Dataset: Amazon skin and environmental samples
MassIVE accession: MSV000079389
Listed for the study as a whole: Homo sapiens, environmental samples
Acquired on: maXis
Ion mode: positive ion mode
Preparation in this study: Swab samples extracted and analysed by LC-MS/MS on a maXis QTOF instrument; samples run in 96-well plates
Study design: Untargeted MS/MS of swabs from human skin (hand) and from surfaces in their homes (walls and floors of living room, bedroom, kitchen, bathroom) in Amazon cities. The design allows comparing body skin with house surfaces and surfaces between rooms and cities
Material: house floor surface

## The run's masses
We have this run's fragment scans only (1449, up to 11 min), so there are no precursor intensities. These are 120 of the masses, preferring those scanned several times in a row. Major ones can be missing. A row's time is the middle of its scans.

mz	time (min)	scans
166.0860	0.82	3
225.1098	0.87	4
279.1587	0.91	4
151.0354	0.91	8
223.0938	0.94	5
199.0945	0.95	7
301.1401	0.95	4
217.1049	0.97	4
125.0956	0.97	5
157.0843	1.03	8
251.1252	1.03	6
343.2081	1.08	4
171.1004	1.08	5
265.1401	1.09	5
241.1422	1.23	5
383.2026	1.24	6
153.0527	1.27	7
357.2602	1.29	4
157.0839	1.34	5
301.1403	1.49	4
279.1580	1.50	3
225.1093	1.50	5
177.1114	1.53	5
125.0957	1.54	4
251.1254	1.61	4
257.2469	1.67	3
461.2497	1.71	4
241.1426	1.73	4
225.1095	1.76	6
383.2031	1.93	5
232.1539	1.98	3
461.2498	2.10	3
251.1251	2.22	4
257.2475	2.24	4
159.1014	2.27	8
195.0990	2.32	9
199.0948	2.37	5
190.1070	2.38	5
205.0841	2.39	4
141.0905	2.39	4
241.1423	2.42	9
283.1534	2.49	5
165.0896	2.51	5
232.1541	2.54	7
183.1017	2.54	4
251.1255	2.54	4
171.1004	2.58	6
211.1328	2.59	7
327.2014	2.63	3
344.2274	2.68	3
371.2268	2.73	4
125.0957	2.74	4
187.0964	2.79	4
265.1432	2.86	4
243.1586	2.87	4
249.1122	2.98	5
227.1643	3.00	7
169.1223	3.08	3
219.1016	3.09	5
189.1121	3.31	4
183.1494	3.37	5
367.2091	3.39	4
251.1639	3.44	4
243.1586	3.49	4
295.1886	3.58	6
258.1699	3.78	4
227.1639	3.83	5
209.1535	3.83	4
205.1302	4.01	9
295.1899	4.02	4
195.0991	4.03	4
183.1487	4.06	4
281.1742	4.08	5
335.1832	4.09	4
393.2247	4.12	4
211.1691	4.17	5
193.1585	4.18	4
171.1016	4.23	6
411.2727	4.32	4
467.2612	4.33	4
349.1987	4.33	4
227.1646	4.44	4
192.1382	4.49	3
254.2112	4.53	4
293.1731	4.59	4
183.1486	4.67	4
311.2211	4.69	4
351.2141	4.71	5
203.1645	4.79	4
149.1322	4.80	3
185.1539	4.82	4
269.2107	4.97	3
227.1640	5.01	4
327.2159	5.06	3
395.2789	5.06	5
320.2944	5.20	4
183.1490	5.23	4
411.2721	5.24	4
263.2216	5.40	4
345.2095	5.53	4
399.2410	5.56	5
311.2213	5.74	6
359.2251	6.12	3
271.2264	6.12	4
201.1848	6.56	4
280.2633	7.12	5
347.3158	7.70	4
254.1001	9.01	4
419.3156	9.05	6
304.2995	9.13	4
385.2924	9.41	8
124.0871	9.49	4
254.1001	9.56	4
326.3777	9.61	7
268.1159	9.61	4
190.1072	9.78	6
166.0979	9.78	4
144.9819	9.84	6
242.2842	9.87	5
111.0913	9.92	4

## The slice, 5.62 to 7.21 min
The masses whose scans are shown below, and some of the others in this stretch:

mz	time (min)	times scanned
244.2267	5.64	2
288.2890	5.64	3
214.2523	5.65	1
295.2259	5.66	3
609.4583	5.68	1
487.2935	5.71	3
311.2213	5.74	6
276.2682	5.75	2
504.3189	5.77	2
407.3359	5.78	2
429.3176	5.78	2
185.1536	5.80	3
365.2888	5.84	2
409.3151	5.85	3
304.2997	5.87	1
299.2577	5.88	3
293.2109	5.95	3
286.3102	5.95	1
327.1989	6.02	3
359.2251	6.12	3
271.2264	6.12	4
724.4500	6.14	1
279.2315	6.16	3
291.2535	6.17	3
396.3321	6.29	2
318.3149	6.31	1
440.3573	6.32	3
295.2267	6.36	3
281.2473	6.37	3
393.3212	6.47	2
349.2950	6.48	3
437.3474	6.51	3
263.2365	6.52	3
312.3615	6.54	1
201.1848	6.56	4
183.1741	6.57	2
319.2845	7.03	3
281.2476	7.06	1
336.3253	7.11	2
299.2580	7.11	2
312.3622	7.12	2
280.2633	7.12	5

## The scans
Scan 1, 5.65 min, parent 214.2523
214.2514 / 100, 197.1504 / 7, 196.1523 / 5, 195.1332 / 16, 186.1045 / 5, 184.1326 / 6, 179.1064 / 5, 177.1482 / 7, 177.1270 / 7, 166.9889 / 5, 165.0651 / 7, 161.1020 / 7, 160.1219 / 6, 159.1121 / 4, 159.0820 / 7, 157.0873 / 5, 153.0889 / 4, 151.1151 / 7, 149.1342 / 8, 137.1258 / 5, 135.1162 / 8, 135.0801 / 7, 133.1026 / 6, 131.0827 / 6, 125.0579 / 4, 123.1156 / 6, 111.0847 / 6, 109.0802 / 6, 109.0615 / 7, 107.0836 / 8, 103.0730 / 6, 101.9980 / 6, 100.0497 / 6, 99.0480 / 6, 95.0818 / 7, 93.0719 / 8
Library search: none. No confident formula.

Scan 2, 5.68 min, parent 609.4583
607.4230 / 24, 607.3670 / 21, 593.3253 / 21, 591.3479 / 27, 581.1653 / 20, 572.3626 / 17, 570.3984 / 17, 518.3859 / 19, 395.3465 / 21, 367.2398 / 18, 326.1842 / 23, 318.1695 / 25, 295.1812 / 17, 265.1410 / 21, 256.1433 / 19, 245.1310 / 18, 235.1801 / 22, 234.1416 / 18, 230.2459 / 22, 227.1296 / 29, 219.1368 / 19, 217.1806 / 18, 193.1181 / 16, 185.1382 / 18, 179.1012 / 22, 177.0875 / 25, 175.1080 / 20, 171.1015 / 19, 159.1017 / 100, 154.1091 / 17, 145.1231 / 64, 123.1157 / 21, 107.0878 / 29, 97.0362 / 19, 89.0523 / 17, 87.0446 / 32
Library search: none. No confident formula. By mass alone: 145.1231 C8H17O2+, 87.0446 C4H7O2+.

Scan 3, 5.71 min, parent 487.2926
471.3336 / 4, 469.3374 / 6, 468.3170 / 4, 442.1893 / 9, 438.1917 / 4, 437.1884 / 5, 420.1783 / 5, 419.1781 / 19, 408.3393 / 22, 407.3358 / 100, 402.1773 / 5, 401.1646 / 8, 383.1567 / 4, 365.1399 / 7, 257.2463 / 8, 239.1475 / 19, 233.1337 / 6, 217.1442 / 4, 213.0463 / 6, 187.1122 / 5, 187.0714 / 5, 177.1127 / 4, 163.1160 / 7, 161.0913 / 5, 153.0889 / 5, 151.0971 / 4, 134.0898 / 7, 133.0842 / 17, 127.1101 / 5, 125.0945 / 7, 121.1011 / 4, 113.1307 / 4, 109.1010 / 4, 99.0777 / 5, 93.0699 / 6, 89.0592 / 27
Tentative composition C22H47O9S+.
Fragment ions:
  89.0592: C4H9O2+
  93.0699: C7H9+
  109.1010: C8H13+
  121.1011: C9H13+
  151.0971: C6H15O4+
  163.1160: C8H19OS+
  177.1127: C8H17O4+
  187.1122: C13H15O+
  217.1442: C11H21O4+
  233.1337: C18H17+
  257.2463: C16H33O2+
  407.3358: C22H47O6+
Chance of each structure for C22H46O9S [M+H]+:
  C12-alkyl-5-ethoxy-sulfate, CCCCCCCCCCCCOCCOCCOCCOCCOCCOS(=O)(=O)O: 0.45
  not listed: 0.55

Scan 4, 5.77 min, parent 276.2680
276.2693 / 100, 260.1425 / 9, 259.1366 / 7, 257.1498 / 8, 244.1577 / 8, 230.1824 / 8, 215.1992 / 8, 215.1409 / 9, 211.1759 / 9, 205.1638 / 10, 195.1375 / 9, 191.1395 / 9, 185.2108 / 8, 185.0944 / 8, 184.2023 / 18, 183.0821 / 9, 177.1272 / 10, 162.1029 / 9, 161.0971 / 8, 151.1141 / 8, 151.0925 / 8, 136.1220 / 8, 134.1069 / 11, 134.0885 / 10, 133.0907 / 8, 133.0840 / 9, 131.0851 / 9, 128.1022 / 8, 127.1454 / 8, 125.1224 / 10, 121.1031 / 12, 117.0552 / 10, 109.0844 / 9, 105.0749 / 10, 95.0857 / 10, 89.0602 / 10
Tentative composition C19H34N+. This scan alone may not settle the call.

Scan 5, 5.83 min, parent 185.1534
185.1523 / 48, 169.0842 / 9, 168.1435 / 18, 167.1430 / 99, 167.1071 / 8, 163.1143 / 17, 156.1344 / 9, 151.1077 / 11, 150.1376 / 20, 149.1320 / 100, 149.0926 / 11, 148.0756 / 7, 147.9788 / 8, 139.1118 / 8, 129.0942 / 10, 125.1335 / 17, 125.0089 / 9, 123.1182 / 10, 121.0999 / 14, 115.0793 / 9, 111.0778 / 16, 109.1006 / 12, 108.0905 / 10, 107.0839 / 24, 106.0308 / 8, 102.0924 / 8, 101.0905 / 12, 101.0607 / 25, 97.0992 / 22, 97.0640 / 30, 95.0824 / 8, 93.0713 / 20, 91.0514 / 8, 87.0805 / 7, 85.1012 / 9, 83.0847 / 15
[M+H]+ of C11H20O2; a weak lead is gamma-Undecalactone, CCCCCCCC1CCC(=O)O1 or something close to it. Class: Lactones.
Fragment ions:
  83.0847: C6H11+
  85.1012: C6H13+
  87.0805: C5H11O+
  97.0640: C6H9O+
  101.0607: C5H9O2+
  109.1006: C8H13+
  125.1335: C9H17+
  139.1118: C9H15O+
  149.1320: C11H17+
  167.1430: C11H19O+
  185.1523: C11H21O2+ (precursor)
Chance of each structure for C11H20O2 [M+H]+:
  gamma-Undecalactone, CCCCCCCC1CCC(=O)O1: 0.19
  delta-Undecalactone, CCCCCCC1CCCC(=O)O1: 0.13
  CCCCCCC1(C)CCC(=O)O1: 0.06
  7-pentyloxepan-2-one, CCCCCC1CCCCC(=O)O1: 0.04
  9-Methyldecano-4-lactone, CC(C)CCCCC1CCC(=O)O1: 0.04
  not listed: 0.54

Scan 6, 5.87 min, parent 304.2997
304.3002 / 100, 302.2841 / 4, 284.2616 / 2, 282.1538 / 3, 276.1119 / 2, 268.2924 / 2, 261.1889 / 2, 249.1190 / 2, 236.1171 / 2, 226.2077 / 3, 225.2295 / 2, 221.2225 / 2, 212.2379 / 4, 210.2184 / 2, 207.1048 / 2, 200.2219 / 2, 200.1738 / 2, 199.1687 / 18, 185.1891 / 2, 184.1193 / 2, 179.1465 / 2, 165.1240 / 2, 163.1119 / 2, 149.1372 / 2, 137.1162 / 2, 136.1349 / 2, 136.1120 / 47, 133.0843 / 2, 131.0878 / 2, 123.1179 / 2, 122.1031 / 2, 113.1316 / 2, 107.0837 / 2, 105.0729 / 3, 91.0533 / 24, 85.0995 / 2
Composition C21H38N+; not identified further.
Fragment ions:
  91.0533: C7H7+
  113.1316: C8H17+
  136.1120: C9H14N+
  212.2379: C14H30N+
  304.3002: C21H38N+ (precursor)

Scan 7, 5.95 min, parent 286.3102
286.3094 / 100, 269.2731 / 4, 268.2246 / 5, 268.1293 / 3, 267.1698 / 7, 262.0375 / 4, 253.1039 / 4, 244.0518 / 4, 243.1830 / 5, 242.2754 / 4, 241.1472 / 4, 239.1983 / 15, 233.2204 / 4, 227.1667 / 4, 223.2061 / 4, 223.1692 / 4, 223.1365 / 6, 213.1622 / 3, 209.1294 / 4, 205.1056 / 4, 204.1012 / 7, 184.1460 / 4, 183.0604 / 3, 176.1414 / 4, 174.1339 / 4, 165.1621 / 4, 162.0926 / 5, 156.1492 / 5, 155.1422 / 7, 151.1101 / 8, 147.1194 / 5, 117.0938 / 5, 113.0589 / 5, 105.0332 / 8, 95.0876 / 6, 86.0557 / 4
Tentative composition C18H40NO+.

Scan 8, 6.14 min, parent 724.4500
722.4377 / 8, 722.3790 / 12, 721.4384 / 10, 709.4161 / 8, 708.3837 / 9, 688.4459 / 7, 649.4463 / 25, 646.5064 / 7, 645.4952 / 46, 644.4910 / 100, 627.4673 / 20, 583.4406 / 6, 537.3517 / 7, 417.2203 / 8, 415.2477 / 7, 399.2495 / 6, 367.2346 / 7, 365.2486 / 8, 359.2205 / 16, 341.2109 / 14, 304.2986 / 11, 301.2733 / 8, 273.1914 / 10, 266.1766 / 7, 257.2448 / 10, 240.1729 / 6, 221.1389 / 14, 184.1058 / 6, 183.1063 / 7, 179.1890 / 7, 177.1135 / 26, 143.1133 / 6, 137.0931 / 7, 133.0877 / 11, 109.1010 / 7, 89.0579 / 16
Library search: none. No confident formula. Precursor loses SO3 to 644.4910. By mass alone: 109.1010 C8H13+.

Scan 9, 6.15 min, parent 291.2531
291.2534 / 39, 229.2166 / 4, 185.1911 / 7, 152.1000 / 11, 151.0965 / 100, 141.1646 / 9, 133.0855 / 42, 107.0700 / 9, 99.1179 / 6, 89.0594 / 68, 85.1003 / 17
C16H35O4+; most likely C16H34O4 as [M+H]+. No structure assigned. Class: Organooxygen compounds.
Fragment ions:
  85.1003: C6H13+
  99.1179: C7H15+
  107.0700: C4H11O3+
  141.1646: C10H21+
  151.0965: C6H15O4+
  185.1911: C12H25O+
  291.2534: C16H35O4+ (precursor)

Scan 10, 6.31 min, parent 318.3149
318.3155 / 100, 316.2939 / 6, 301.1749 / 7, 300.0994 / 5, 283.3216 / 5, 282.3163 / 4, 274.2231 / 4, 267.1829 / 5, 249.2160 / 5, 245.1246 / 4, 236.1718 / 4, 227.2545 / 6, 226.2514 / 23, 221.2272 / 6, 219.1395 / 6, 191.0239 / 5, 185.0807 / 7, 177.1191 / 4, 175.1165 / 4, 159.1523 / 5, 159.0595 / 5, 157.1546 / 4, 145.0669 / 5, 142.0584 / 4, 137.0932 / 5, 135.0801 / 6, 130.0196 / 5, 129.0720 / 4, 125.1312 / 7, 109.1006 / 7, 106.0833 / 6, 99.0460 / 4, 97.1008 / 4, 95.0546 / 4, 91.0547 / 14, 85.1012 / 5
Tentative composition C22H40N+.

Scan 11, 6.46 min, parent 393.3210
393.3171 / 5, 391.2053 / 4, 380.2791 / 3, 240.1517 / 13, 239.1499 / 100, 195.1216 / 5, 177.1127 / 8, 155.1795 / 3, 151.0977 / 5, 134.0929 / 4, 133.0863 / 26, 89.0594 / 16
C21H45O6+; most likely C21H44O6 as [M+H]+. No structure assigned. Class: Organooxygen compounds.
Fragment ions:
  195.1216: C8H19O5+
  239.1499: C10H23O6+
  393.3171: C21H45O6+ (precursor)
Chance of each structure for C21H44O6 [M+H]+:
  2-[2-[2-[2-(2-undecoxyethoxy)ethoxy]ethoxy]ethoxy]ethanol, CCCCCCCCCCCOCCOCCOCCOCCOCCO: 0.18
  CCCCCCCCCC(C)OCCOCCOCCOCCOCCO: 0.12
  not listed: 0.70

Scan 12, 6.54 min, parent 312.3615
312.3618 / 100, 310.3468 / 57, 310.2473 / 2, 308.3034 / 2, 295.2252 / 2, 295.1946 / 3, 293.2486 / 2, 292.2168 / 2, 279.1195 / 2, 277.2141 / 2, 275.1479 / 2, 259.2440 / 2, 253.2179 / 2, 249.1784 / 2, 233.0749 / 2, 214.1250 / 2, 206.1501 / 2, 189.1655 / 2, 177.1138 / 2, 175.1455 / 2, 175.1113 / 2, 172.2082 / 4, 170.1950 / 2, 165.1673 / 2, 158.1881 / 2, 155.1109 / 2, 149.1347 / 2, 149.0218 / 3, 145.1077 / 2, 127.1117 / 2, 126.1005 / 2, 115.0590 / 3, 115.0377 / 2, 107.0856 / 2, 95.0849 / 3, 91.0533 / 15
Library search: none. Ranked ion formulas (unconfirmed): C21H46N+ 0.27. By mass alone: 95.0849 C7H11+.

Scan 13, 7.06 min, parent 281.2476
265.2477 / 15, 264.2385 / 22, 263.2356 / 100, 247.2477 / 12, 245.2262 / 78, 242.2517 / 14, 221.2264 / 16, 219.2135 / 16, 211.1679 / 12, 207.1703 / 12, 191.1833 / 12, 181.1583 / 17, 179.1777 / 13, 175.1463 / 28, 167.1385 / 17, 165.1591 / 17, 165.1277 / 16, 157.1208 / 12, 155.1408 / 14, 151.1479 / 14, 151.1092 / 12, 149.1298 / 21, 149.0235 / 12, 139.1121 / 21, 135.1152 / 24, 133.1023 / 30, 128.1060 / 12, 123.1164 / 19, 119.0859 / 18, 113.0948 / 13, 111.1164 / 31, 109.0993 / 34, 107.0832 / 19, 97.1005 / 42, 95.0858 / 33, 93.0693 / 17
Composition C18H33O2+; not identified further. Class: Fatty Acyls.
Fragment ions:
  93.0693: C7H9+
  95.0858: C7H11+
  97.1005: C7H13+
  111.1164: C8H15+
  119.0859: C9H11+
  123.1164: C9H15+
  139.1121: C9H15O+
  151.1479: C11H19+
  165.1277: C11H17O+
  181.1583: C12H21O+
  211.1679: C13H23O2+
  221.2264: C16H29+
  245.2262: C18H29+
  263.2356: C18H31O+

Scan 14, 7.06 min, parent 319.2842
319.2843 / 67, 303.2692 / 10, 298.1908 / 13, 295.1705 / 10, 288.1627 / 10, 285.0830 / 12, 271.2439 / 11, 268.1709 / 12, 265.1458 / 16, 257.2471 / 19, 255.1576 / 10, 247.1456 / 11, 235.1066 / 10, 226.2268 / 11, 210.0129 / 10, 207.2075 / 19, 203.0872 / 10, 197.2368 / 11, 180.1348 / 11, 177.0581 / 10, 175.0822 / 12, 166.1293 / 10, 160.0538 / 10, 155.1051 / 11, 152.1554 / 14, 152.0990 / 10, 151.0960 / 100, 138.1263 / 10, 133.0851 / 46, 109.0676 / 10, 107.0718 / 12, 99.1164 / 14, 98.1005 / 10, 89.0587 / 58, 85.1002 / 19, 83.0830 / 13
Composition C18H39O4+; not identified further. Class: Organooxygen compounds.
Fragment ions:
  85.1002: C6H13+
  99.1164: C7H15+
  151.0960: C6H15O4+
  257.2471: C16H33O2+
  319.2843: C18H39O4+ (precursor)
Chance of each structure for C18H38O4 [M+H]+:
  Triethylene Glycol Monododecyl Ether, CCCCCCCCCCCCOCCOCCOCCO: 0.19
  2-[2-[2-(4-methylundecoxy)ethoxy]ethoxy]ethanol, CCCCCCCC(C)CCCOCCOCCOCCO: 0.04
  not listed: 0.77

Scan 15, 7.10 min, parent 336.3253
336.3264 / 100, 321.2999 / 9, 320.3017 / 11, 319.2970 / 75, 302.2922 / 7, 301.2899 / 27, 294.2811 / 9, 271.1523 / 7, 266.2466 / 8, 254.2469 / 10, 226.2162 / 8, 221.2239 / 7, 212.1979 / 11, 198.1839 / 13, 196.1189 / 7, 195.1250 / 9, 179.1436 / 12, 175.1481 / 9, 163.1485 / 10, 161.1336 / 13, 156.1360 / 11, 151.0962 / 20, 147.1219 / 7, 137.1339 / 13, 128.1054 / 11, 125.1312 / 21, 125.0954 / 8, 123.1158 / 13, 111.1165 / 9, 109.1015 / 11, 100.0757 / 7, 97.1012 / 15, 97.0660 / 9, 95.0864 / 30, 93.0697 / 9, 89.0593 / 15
Tentative composition C22H42NO+. This scan alone may not settle the call.

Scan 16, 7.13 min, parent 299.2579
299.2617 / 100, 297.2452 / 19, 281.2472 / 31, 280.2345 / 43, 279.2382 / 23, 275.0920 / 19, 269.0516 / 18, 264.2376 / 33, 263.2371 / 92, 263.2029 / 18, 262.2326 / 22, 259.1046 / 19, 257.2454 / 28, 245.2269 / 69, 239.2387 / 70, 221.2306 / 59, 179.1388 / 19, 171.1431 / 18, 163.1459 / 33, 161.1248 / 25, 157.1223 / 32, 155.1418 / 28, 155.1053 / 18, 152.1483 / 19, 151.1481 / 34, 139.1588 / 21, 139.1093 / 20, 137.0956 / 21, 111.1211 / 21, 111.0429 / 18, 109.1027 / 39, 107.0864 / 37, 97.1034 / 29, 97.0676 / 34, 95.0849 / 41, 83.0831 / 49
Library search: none. No confident formula. Precursor loses H2O to 281.2472, 2 H2O to 263.2371, 3 H2O to 245.2269. By mass alone: 151.1481 C11H19+, 95.0849 C7H11+.

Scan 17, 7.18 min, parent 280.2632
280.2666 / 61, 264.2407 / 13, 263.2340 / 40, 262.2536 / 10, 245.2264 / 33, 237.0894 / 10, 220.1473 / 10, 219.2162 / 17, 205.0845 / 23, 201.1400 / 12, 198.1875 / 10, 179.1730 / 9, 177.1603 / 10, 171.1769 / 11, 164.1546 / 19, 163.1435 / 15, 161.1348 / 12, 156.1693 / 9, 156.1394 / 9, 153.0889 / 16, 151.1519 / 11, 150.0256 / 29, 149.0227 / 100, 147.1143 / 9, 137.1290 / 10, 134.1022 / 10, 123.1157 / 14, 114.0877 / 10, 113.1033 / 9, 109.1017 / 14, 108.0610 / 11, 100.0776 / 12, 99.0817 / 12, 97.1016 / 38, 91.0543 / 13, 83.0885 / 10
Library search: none. No confident formula. Precursor loses H2O + NH3 to 245.2264. By mass alone: 109.1017 C8H13+, 97.1016 C7H13+.

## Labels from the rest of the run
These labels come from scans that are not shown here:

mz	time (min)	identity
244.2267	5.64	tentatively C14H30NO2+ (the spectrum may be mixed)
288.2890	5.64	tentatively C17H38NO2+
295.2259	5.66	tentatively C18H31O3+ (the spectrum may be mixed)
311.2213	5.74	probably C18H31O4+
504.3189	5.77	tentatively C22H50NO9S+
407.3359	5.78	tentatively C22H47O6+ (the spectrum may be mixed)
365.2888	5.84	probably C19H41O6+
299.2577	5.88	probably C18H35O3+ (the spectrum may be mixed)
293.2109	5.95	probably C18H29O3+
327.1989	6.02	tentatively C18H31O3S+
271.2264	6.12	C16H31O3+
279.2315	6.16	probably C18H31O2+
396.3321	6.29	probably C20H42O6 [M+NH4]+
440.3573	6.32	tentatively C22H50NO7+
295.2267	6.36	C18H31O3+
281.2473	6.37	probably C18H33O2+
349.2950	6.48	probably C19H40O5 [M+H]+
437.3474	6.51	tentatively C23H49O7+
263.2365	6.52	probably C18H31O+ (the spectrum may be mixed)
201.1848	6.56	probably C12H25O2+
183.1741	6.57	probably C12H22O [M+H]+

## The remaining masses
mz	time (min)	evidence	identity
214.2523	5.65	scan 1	unknown
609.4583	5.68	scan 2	unknown
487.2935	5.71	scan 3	tentatively C22H47O9S+
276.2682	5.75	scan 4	tentatively C19H34N+
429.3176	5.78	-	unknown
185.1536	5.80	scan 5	tentatively gamma-Undecalactone or an isomer, C11H20O2 [M+H]+
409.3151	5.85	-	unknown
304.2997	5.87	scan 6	C21H38N+
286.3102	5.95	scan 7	tentatively C18H40NO+
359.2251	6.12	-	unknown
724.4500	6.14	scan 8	unknown
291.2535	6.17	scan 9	probably C16H34O4 [M+H]+
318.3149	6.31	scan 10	tentatively C22H40N+
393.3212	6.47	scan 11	probably C21H44O6 [M+H]+
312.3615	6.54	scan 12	unknown
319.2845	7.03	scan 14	C18H39O4+
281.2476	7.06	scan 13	C18H33O2+
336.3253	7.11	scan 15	tentatively C22H42NO+
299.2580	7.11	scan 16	unknown
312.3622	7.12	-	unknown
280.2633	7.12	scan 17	unknown